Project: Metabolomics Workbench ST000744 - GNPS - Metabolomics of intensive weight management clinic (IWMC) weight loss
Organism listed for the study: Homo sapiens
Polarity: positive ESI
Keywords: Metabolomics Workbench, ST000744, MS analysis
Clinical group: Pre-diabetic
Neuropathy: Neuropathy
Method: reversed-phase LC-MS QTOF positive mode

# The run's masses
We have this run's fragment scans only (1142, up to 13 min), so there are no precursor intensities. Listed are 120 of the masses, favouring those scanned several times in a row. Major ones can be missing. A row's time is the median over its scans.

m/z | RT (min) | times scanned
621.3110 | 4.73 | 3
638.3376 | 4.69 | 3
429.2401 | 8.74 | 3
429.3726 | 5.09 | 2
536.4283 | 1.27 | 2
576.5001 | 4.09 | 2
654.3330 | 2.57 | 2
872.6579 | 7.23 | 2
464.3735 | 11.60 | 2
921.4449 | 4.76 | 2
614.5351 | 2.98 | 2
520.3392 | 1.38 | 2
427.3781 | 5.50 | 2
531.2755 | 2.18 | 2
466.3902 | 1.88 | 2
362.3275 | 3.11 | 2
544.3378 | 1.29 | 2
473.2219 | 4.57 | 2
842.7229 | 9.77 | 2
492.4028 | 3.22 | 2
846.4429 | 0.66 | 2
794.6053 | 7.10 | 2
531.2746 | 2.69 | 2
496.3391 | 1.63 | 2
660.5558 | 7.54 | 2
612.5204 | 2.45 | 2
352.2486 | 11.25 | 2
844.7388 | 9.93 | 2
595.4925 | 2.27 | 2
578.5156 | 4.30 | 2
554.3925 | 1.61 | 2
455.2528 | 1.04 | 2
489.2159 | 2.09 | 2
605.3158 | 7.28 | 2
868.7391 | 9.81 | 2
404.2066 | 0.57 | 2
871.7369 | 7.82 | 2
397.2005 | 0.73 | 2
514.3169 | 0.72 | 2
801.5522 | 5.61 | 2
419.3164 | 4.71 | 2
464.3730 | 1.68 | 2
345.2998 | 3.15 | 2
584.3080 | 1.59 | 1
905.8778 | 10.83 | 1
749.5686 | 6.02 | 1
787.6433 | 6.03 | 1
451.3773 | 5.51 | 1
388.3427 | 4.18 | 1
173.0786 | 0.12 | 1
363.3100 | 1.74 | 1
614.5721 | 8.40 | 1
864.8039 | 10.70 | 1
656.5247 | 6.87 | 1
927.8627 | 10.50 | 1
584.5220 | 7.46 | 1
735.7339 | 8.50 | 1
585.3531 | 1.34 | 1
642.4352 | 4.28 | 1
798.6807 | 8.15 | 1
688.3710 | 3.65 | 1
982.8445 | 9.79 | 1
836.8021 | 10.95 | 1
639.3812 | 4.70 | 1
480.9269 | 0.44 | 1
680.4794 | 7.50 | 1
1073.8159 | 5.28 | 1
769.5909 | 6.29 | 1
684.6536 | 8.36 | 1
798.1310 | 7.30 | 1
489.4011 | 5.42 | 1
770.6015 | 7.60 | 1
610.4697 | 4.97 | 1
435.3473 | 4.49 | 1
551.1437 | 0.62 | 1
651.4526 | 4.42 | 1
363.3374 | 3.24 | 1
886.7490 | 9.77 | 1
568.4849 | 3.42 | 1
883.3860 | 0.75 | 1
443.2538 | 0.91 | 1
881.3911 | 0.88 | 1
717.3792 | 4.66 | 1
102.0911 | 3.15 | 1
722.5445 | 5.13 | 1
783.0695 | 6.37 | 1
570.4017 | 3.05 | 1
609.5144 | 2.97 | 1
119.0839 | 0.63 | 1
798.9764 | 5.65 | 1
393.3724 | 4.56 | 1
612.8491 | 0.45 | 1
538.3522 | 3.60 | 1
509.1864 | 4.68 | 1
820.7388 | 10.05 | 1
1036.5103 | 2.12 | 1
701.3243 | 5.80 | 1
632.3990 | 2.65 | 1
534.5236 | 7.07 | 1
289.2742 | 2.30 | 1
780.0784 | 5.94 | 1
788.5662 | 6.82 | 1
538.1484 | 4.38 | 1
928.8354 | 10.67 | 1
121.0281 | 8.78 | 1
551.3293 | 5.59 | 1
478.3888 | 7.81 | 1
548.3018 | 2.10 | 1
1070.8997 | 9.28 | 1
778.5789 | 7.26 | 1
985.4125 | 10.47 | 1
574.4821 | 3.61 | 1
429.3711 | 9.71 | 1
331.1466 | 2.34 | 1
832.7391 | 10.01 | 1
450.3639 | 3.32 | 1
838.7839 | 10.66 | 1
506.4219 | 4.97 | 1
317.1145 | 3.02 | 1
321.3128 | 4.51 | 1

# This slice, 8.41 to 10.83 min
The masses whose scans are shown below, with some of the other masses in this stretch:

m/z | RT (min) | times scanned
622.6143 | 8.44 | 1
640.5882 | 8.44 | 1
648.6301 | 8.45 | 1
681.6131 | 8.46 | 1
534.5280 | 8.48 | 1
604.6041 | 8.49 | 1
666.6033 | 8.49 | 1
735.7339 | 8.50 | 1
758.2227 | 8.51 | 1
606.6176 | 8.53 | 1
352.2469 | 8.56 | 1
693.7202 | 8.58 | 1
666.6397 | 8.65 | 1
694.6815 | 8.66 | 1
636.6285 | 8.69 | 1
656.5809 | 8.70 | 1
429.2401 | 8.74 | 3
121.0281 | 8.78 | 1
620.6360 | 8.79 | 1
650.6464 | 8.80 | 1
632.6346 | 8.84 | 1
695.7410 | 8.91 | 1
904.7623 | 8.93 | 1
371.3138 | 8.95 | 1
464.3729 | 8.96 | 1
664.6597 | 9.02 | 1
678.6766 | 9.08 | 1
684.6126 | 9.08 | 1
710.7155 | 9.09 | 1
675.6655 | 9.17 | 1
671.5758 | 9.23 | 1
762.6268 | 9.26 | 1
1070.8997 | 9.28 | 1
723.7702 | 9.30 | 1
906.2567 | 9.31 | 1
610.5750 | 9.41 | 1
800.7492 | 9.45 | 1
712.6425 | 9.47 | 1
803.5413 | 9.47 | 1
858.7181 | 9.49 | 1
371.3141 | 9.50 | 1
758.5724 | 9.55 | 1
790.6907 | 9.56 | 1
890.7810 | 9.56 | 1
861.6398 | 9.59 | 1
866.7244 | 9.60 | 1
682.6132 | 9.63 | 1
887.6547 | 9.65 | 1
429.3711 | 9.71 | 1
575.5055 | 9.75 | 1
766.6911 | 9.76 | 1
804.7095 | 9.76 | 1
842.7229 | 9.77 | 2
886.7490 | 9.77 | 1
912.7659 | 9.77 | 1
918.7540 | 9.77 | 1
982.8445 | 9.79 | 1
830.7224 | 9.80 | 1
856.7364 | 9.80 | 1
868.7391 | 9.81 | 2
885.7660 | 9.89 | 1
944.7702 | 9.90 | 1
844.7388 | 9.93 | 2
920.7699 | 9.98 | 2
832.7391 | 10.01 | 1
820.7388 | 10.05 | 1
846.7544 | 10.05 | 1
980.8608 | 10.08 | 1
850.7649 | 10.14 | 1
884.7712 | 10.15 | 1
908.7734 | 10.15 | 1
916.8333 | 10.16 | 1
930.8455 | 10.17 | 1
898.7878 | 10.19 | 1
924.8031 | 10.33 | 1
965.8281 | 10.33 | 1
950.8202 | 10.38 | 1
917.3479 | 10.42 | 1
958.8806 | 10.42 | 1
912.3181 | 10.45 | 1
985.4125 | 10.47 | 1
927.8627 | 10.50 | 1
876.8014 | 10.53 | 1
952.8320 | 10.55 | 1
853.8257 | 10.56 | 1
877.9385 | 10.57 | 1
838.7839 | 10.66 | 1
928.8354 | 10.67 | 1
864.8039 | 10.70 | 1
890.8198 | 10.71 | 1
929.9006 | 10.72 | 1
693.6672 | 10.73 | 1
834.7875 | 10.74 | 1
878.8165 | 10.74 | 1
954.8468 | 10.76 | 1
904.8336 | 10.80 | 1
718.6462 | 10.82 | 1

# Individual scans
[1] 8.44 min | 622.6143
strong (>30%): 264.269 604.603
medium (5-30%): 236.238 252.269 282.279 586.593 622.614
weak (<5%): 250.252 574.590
Fragments are those of a ceramide. Mass fits Cer 18:1;O2/22:0, C40H79NO3, as [M+H]+.
Annotated peaks:
- 622.614 precursor
- 604.603 C40H78NO2+ (H2O lost)
- 586.593 C40H76NO+ (2 H2O lost)
- 282.279 C18H36NO+
- 264.269 C18H34N+
- 252.269 C17H34N+
- 236.238 C16H30N+

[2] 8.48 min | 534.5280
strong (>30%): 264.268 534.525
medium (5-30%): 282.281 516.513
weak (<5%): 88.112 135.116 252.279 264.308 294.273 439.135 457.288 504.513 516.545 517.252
Likely formula C35H69NO3 ([M+H-H2O]+, ion C35H68NO2+). Likely class: Sphingolipids.
Annotated peaks:
- 534.525 precursor
- 516.513 C35H66NO+ (H2O lost)
- 282.281 C18H36NO+
- 264.268 C18H34N+

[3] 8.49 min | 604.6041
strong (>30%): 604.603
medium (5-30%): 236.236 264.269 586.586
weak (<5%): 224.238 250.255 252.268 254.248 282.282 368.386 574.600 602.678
Elutes with scan 1, and together they fit one molecule, C40H79NO3, as [M+H]+ there and [M+H-H2O]+ here. So this ion is probably C40H78NO2+.

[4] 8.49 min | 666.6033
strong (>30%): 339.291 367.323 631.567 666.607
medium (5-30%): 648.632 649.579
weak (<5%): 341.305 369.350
The ion is C41H80NO5+. Likely class: Glycerolipids.
Annotated peaks:
- 666.607 precursor
- 649.579 C41H77O5+ (NH3 lost)
- 631.567 C41H75O4+ (H2O + NH3 lost)
- 341.305 C21H41O3+

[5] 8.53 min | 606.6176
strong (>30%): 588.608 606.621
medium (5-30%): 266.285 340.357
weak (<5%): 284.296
The ion is C40H80NO2+. Likely class: Sphingolipids.
Annotated peaks:
- 606.621 precursor
- 588.608 C40H78NO+ (H2O lost)
- 340.357 C22H46NO+
- 284.296 C18H38NO+
- 266.285 C18H36N+

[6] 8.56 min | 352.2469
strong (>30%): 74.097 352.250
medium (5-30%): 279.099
The ion is C20H34NO4+.
Annotated peaks:
- 352.250 precursor
- 74.097 C4H12N+

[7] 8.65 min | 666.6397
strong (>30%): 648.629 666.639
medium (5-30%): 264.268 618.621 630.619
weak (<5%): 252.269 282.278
[M+H]+ of Cer 42:1;O3, C42H83NO4.
Annotated peaks:
- 666.639 precursor
- 648.629 C42H82NO3+ (H2O lost)
- 630.619 C42H80NO2+ (2 H2O lost)
- 618.621 C41H80NO2+ (CH4O2 lost)
- 264.268 C18H34N+
- 252.269 C17H34N+

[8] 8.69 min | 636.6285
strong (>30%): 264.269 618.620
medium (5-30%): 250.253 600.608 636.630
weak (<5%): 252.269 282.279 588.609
Level 3: Cer 41:1;O2 | C41H81NO3 | [M+H]+.
Annotated peaks:
- 636.630 precursor
- 618.620 C41H80NO2+ (H2O lost)
- 600.608 C41H78NO+ (2 H2O lost)
- 282.279 C18H36NO+
- 264.269 C18H34N+
- 250.253 C17H32N+

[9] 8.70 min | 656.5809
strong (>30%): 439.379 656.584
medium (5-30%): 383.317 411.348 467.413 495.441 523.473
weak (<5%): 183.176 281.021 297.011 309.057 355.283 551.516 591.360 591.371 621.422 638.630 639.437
Level 3: TG 36:0 | C39H74O6 | [M+NH4]+.
Annotated peaks:
- 656.584 precursor
- 523.473 C33H63O4+
- 495.441 C31H59O4+
- 439.379 C27H51O4+
- 411.348 C25H47O4+
- 383.317 C23H43O4+
- 355.283 C21H39O4+

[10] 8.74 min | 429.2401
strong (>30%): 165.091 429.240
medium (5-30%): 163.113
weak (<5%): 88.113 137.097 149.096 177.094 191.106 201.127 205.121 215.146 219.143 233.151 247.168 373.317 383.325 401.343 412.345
Small ions: 137.097 C9H13O+, 88.113 C5H14N+.

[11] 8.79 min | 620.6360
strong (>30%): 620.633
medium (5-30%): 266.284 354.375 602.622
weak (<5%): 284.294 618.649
The ion is C41H82NO2+. Likely class: Sphingolipids.
Annotated peaks:
- 620.633 precursor
- 602.622 C41H80NO+ (H2O lost)
- 354.375 C23H48NO+
- 284.294 C18H38NO+
- 266.284 C18H36N+

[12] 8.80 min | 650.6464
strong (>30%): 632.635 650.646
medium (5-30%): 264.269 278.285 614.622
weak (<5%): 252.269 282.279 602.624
The ion is C42H84NO3+. Likely class: Sphingolipids.
Annotated peaks:
- 650.646 precursor
- 632.635 C42H82NO2+ (H2O lost)
- 614.622 C42H80NO+ (2 H2O lost)
- 282.279 C18H36NO+
- 278.285 C19H36N+
- 264.269 C18H34N+

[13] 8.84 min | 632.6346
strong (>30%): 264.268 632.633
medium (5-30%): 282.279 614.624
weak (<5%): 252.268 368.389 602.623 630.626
The ion is C42H82NO2+. Likely class: Sphingolipids.
Annotated peaks:
- 614.624 C42H80NO+ (H2O lost)
- 602.623 C41H80NO+ (CH2O lost)
- 368.389 C24H50NO+
- 282.279 C18H36NO+
- 264.268 C18H34N+
- 252.268 C17H34N+

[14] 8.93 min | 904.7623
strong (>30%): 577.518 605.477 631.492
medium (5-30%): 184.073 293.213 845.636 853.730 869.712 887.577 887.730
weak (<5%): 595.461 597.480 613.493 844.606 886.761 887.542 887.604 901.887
Tentative: TG 52:4;O2 (C55H98O8, [M+NH4]+). Class: triacylglycerol.
Annotated peaks:
- 887.730 C55H99O8+ (NH3 lost)
- 631.492 C39H67O6+
- 605.477 C37H65O6+
- 577.518 C37H69O4+
- 293.213 C18H29O3+

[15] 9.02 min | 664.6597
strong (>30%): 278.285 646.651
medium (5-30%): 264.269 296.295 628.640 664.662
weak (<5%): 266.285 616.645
Likely formula C43H85NO3 ([M+H]+, ion C43H86NO3+). Likely class: Sphingolipids.
Annotated peaks:
- 664.662 precursor
- 646.651 C43H84NO2+ (H2O lost)
- 628.640 C43H82NO+ (2 H2O lost)
- 296.295 C19H38NO+
- 278.285 C19H36N+
- 264.269 C18H34N+

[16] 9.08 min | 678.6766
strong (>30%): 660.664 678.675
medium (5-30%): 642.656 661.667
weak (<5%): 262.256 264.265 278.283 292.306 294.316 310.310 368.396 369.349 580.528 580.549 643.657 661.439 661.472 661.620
A weak lead: Cer 44:1;O2, C44H87NO3, [M+H]+. A better scan would help confirm this.
Annotated peaks:
- 678.675 precursor
- 660.664 C44H86NO2+ (H2O lost)
- 642.656 C44H84NO+ (2 H2O lost)
- 310.310 C20H40NO+
- 278.283 C19H36N+

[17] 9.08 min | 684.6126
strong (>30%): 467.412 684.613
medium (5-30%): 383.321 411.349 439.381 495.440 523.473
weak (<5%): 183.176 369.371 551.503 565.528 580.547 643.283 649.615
Level 3: TG 38:0 | C41H78O6 | [M+NH4]+. Sum composition; the individual chains are not resolved.
Annotated peaks:
- 684.613 precursor
- 551.503 C35H67O4+
- 523.473 C33H63O4+
- 495.440 C31H59O4+
- 467.412 C29H55O4+
- 439.381 C27H51O4+
- 411.349 C25H47O4+

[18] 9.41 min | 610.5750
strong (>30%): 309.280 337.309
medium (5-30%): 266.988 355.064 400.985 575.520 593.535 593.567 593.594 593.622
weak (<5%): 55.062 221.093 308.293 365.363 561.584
Tentative formulas, best first: C38H76NO4+ 0.48.

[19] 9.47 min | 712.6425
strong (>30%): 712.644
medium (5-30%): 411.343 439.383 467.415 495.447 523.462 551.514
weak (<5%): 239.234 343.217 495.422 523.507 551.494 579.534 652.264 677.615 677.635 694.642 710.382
The ion is C43H86NO6+. A better scan would help confirm this.

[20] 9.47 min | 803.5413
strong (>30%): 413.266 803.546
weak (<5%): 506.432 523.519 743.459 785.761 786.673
Best ion formula, uncertain: C48H76NaO8+. Likely class: Benzene and substituted derivatives.

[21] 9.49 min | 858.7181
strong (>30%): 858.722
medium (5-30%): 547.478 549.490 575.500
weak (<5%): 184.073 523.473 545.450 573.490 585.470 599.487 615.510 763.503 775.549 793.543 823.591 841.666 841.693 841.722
Best ion formula, uncertain: C53H96NO7+.
Annotated peaks:
- 858.722 precursor
- 841.693 C53H93O7+ (NH3 lost)
- 599.487 C35H67O7+
- 585.470 C34H65O7+
- 575.500 C37H67O4+
- 573.490 C37H65O4+
- 523.473 C33H63O4+

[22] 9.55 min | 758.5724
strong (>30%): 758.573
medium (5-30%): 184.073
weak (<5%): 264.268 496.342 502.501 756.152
PC 34:2, C42H80NO8P, [M+H]+; phosphatidylcholine by its class-specific fragments.
Annotated peaks:
- 758.573 precursor
- 502.501 C34H64NO+
- 264.268 C18H34N+
- 184.073 C5H15NO4P+

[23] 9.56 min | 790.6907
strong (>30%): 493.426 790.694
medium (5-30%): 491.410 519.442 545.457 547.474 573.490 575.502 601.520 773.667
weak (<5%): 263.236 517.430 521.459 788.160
[M+NH4]+ of TG 46:3, C49H88O6 (rule-based lipid annotation). Only the total of carbons and double bonds is known.
Annotated peaks:
- 790.694 precursor
- 773.667 C49H89O6+ (NH3 lost)
- 601.520 C39H69O4+
- 575.502 C37H67O4+
- 573.490 C37H65O4+
- 547.474 C35H63O4+
- 545.457 C35H61O4+
- 519.442 C33H59O4+
- 493.426 C31H57O4+
- 491.410 C31H55O4+

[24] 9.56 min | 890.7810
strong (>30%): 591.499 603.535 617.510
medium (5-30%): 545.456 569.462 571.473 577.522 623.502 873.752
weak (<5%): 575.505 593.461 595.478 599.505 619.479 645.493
Best ion formula, uncertain: C55H104NO7+.
Annotated peaks:
- 873.752 C55H101O7+ (NH3 lost)
- 617.510 C39H69O5+
- 603.535 C39H71O4+
- 591.499 C37H67O5+
- 577.522 C37H69O4+
- 545.456 C35H61O4+

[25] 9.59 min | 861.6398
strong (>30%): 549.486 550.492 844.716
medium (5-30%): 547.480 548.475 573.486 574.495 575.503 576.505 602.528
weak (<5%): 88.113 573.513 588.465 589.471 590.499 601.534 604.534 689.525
Best ion formula, uncertain: C53H90KO6+.
Annotated peaks:
- 602.528 C39H70O4+•
- 576.505 C39H69K+•
- 575.503 C37H67O4+
- 574.495 C37H66O4+•
- 573.486 C37H65O4+
- 549.486 C35H65O4+
- 548.475 C37H65K+•

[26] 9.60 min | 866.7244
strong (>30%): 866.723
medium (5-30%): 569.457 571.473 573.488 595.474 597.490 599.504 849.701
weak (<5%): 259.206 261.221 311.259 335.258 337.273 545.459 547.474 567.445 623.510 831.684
triacylglycerol; TG 52:7; C55H92O6; [M+NH4]+.
Annotated peaks:
- 866.723 precursor
- 849.701 C55H93O6+ (NH3 lost)
- 831.684 C55H91O5+ (H2O + NH3 lost)
- 599.504 C39H67O4+
- 597.490 C39H65O4+
- 595.474 C39H63O4+
- 573.488 C37H65O4+
- 571.473 C37H63O4+
- 569.457 C37H61O4+
- 547.474 C35H63O4+
- 337.273 C21H37O3+
- 311.259 C19H35O3+
- 261.221 C18H29O+
- 259.206 C18H27O+

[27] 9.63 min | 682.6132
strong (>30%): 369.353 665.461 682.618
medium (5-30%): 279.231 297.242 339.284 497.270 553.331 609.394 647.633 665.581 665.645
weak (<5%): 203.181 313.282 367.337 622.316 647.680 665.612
The ion is C45H80NO3+. A better scan would help confirm this.

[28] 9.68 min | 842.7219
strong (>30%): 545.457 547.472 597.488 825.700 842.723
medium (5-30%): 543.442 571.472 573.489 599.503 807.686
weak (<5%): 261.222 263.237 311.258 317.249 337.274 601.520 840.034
Lipid: TG 50:5 (C53H92O6, [M+NH4]+).
Annotated peaks:
- 842.723 precursor
- 825.700 C53H93O6+ (NH3 lost)
- 807.686 C53H91O5+ (H2O + NH3 lost)
- 599.503 C39H67O4+
- 597.488 C39H65O4+
- 573.489 C37H65O4+
- 571.472 C37H63O4+
- 547.472 C35H63O4+
- 545.457 C35H61O4+
- 543.442 C35H59O4+
- 261.222 C18H29O+

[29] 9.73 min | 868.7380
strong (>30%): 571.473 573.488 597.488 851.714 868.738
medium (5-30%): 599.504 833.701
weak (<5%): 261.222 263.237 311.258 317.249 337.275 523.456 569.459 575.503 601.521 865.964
[M+NH4]+ of TG 52:6, C55H94O6 (rule-based lipid annotation). Only the total of carbons and double bonds is known.
Annotated peaks:
- 868.738 precursor
- 851.714 C55H95O6+ (NH3 lost)
- 833.701 C55H93O5+ (H2O + NH3 lost)
- 599.504 C39H67O4+
- 597.488 C39H65O4+
- 573.488 C37H65O4+
- 571.473 C37H63O4+
- 569.459 C37H61O4+
- 337.275 C21H37O3+
- 261.222 C18H29O+

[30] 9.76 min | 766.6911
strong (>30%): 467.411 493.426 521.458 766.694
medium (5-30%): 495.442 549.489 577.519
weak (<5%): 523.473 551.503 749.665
[M+NH4]+ of TG 44:1, C47H88O6 (rule-based lipid annotation).
Annotated peaks:
- 766.694 precursor
- 749.665 C47H89O6+ (NH3 lost)
- 577.519 C37H69O4+
- 549.489 C35H65O4+
- 523.473 C33H63O4+
- 521.458 C33H61O4+
- 495.442 C31H59O4+
- 493.426 C31H57O4+
- 467.411 C29H55O4+

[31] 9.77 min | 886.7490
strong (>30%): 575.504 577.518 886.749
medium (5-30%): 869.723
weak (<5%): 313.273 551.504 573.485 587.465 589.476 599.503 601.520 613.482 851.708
Best ion formula, uncertain: C55H100NO7+.
Annotated peaks:
- 886.749 precursor
- 869.723 C55H97O7+ (NH3 lost)
- 613.482 C39H65O5+
- 599.503 C39H67O4+
- 577.518 C37H69O4+
- 575.504 C37H67O4+
- 573.485 C37H65O4+

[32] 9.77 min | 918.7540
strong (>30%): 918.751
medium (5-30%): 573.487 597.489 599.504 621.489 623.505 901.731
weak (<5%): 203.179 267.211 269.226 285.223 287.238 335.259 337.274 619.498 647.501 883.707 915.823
[M+NH4]+ of TG 56:9, C59H96O6 (rule-based lipid annotation).
Annotated peaks:
- 918.751 precursor
- 901.731 C59H97O6+ (NH3 lost)
- 647.501 C43H67O4+
- 623.505 C41H67O4+
- 621.489 C41H65O4+
- 619.498 C41H65NO3+•
- 599.504 C39H67O4+
- 597.489 C39H65O4+
- 573.487 C37H65O4+
- 337.274 C21H37O3+
- 335.259 C21H35O3+
- 287.238 C20H31O+
- 285.223 C20H29O+
- 269.226 C20H29+
- 267.211 C20H27+

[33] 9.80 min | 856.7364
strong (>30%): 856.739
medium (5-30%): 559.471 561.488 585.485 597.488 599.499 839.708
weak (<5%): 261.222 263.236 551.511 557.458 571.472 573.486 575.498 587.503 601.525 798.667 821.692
[M+NH4]+ of TG 51:5, C54H94O6 (rule-based lipid annotation).
Annotated peaks:
- 856.739 precursor
- 839.708 C54H95O6+ (NH3 lost)
- 597.488 C39H65O4+
- 587.503 C38H67O4+
- 585.485 C38H65O4+
- 573.486 C37H65O4+
- 571.472 C37H63O4+
- 561.488 C36H65O4+
- 559.471 C36H63O4+
- 557.458 C36H61O4+

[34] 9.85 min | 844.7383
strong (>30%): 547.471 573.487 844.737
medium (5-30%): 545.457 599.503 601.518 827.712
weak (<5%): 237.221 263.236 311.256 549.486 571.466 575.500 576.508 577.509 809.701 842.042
[M+NH4]+ of TG 50:4, C53H94O6 (rule-based lipid annotation).
Annotated peaks:
- 844.737 precursor
- 827.712 C53H95O6+ (NH3 lost)
- 809.701 C53H93O5+ (H2O + NH3 lost)
- 601.518 C39H69O4+
- 599.503 C39H67O4+
- 575.500 C37H67O4+
- 573.487 C37H65O4+
- 549.486 C35H65O4+
- 547.471 C35H63O4+
- 545.457 C35H61O4+
- 263.236 C18H31O+

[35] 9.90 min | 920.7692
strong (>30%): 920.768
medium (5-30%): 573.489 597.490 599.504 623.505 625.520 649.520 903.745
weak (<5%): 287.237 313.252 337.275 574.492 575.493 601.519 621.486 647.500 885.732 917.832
Level 3: TG 56:8 | C59H98O6 | [M+NH4]+.
Annotated peaks:
- 920.768 precursor
- 903.745 C59H99O6+ (NH3 lost)
- 885.732 C59H97O5+ (H2O + NH3 lost)
- 649.520 C43H69O4+
- 647.500 C43H67O4+
- 625.520 C41H69O4+
- 623.505 C41H67O4+
- 621.486 C41H65O4+
- 601.519 C39H69O4+
- 599.504 C39H67O4+
- 597.490 C39H65O4+
- 573.489 C37H65O4+
- 337.275 C21H37O3+
- 313.252 C22H33O+
- 287.237 C20H31O+

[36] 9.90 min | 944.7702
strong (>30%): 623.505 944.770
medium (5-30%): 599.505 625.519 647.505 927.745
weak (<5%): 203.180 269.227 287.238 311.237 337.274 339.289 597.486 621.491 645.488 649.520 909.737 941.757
[M+NH4]+ of TG 58:10, C61H98O6 (rule-based lipid annotation).
Annotated peaks:
- 944.770 precursor
- 927.745 C61H99O6+ (NH3 lost)
- 649.520 C43H69O4+
- 647.505 C43H67O4+
- 645.488 C43H65O4+
- 625.519 C41H69O4+
- 623.505 C41H67O4+
- 599.505 C39H67O4+
- 597.486 C39H65O4+
- 339.289 C21H39O3+
- 337.274 C21H37O3+
- 287.238 C20H31O+
- 269.227 C20H29+
- 203.180 C15H23+

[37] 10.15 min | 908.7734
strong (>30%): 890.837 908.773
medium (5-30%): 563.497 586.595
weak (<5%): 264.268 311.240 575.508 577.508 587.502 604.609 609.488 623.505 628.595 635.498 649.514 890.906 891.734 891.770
Best ion formula, uncertain: C58H102NO6+. A better scan would help confirm this.

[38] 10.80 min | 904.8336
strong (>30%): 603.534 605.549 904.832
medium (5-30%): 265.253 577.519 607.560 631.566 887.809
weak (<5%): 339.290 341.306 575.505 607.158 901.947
Level 3: TG 54:2 | C57H106O6 | [M+NH4]+.
Annotated peaks:
- 904.832 precursor
- 887.809 C57H107O6+ (NH3 lost)
- 631.566 C41H75O4+
- 605.549 C39H73O4+
- 603.534 C39H71O4+
- 577.519 C37H69O4+
- 265.253 C18H33O+

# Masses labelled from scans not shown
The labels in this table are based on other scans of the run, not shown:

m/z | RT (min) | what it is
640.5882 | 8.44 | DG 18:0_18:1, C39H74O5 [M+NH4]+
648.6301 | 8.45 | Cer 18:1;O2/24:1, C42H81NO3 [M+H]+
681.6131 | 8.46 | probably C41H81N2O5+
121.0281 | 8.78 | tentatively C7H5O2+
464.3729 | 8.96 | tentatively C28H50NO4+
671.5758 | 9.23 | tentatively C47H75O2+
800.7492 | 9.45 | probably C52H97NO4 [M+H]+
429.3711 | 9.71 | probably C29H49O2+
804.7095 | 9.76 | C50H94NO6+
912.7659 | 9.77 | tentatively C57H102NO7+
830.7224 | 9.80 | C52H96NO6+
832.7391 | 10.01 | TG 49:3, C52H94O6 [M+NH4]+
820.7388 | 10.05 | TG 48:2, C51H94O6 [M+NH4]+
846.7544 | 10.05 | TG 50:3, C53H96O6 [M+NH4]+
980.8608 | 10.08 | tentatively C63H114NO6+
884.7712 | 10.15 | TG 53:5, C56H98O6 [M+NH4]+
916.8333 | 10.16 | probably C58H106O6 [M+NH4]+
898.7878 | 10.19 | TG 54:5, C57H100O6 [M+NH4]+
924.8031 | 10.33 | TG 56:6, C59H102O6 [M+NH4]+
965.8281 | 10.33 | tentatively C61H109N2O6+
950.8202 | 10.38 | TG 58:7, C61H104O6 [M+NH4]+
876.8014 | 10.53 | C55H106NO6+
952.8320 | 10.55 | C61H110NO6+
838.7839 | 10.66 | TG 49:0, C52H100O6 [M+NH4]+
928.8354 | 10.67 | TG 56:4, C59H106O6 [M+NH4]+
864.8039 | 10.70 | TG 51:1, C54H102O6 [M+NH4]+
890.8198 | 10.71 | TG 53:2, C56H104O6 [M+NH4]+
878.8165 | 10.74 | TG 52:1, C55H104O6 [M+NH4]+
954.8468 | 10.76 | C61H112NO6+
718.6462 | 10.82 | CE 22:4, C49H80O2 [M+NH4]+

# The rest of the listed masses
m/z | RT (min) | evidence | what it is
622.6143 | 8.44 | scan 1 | Cer 18:1;O2/22:0, C40H79NO3 [M+H]+
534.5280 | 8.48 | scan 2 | probably C35H69NO3 [M+H-H2O]+
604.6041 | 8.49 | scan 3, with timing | probably [M+H-H2O]+ of the molecule that gives 622.6143 (Cer 18:1;O2/22:0)
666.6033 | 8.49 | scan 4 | C41H80NO5+
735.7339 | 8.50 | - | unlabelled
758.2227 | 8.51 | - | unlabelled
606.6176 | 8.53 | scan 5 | C40H80NO2+
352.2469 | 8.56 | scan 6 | C20H34NO4+
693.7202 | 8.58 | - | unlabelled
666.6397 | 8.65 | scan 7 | Cer 42:1;O3, C42H83NO4 [M+H]+
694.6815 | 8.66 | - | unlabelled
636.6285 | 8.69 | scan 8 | Cer 41:1;O2, C41H81NO3 [M+H]+
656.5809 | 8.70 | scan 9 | TG 36:0, C39H74O6 [M+NH4]+
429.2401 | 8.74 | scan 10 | unlabelled
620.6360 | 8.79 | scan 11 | C41H82NO2+
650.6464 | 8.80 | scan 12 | C42H84NO3+
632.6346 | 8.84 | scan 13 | C42H82NO2+
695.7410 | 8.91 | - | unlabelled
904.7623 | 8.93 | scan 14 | tentatively TG 52:4;O2 or an isomer, C55H98O8 [M+NH4]+
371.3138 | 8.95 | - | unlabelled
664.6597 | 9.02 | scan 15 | probably C43H85NO3 [M+H]+
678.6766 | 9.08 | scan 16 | tentatively Cer 44:1;O2, C44H87NO3 [M+H]+
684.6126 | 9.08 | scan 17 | TG 38:0, C41H78O6 [M+NH4]+
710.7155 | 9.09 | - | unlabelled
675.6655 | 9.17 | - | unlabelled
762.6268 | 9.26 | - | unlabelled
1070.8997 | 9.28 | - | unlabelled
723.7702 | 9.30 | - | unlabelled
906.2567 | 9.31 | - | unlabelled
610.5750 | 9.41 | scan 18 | unlabelled
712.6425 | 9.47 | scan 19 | probably C43H86NO6+
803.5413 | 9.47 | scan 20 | tentatively C48H76NaO8+
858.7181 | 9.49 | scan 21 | tentatively C53H96NO7+
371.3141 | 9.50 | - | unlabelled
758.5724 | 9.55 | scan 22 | PC 34:2, C42H80NO8P [M+H]+
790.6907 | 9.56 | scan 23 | TG 46:3, C49H88O6 [M+NH4]+
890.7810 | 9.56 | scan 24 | tentatively C55H104NO7+
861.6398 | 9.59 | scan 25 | tentatively C53H90KO6+
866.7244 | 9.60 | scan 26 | TG 52:7, C55H92O6 [M+NH4]+
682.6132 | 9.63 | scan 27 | probably C45H80NO3+
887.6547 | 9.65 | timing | probably [M+K]+ of the molecule that gives 866.7244 (TG 52:7)
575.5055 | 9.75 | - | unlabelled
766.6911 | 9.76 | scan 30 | TG 44:1, C47H88O6 [M+NH4]+
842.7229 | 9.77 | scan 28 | TG 50:5, C53H92O6 [M+NH4]+
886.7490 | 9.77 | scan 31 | tentatively C55H100NO7+
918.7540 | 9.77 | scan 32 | TG 56:9, C59H96O6 [M+NH4]+
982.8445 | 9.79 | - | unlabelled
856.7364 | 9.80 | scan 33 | TG 51:5, C54H94O6 [M+NH4]+
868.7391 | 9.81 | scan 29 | TG 52:6, C55H94O6 [M+NH4]+
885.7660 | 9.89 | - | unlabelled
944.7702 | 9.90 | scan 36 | TG 58:10, C61H98O6 [M+NH4]+
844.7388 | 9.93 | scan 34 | TG 50:4, C53H94O6 [M+NH4]+
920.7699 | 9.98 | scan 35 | TG 56:8, C59H98O6 [M+NH4]+
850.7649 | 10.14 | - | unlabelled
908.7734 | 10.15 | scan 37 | tentatively C58H102NO6+
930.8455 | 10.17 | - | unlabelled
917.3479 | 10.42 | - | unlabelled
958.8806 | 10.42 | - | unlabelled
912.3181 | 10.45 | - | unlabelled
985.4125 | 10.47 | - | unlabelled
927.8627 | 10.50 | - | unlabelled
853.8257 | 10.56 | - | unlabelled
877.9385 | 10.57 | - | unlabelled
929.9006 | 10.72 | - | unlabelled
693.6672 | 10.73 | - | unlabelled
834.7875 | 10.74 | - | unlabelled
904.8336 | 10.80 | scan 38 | TG 54:2, C57H106O6 [M+NH4]+

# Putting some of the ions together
- At 8.44 min, 2 masses probably come from one molecule, Cer 18:1;O2/22:0 (C40H79NO3): 622.6143 [M+H]+ and 604.6041 [M+H-H2O]+.
- At 9.60 min, 2 masses probably come from one molecule, TG 52:7 (C55H92O6): 866.7244 [M+NH4]+ and 887.6547 [M+K]+.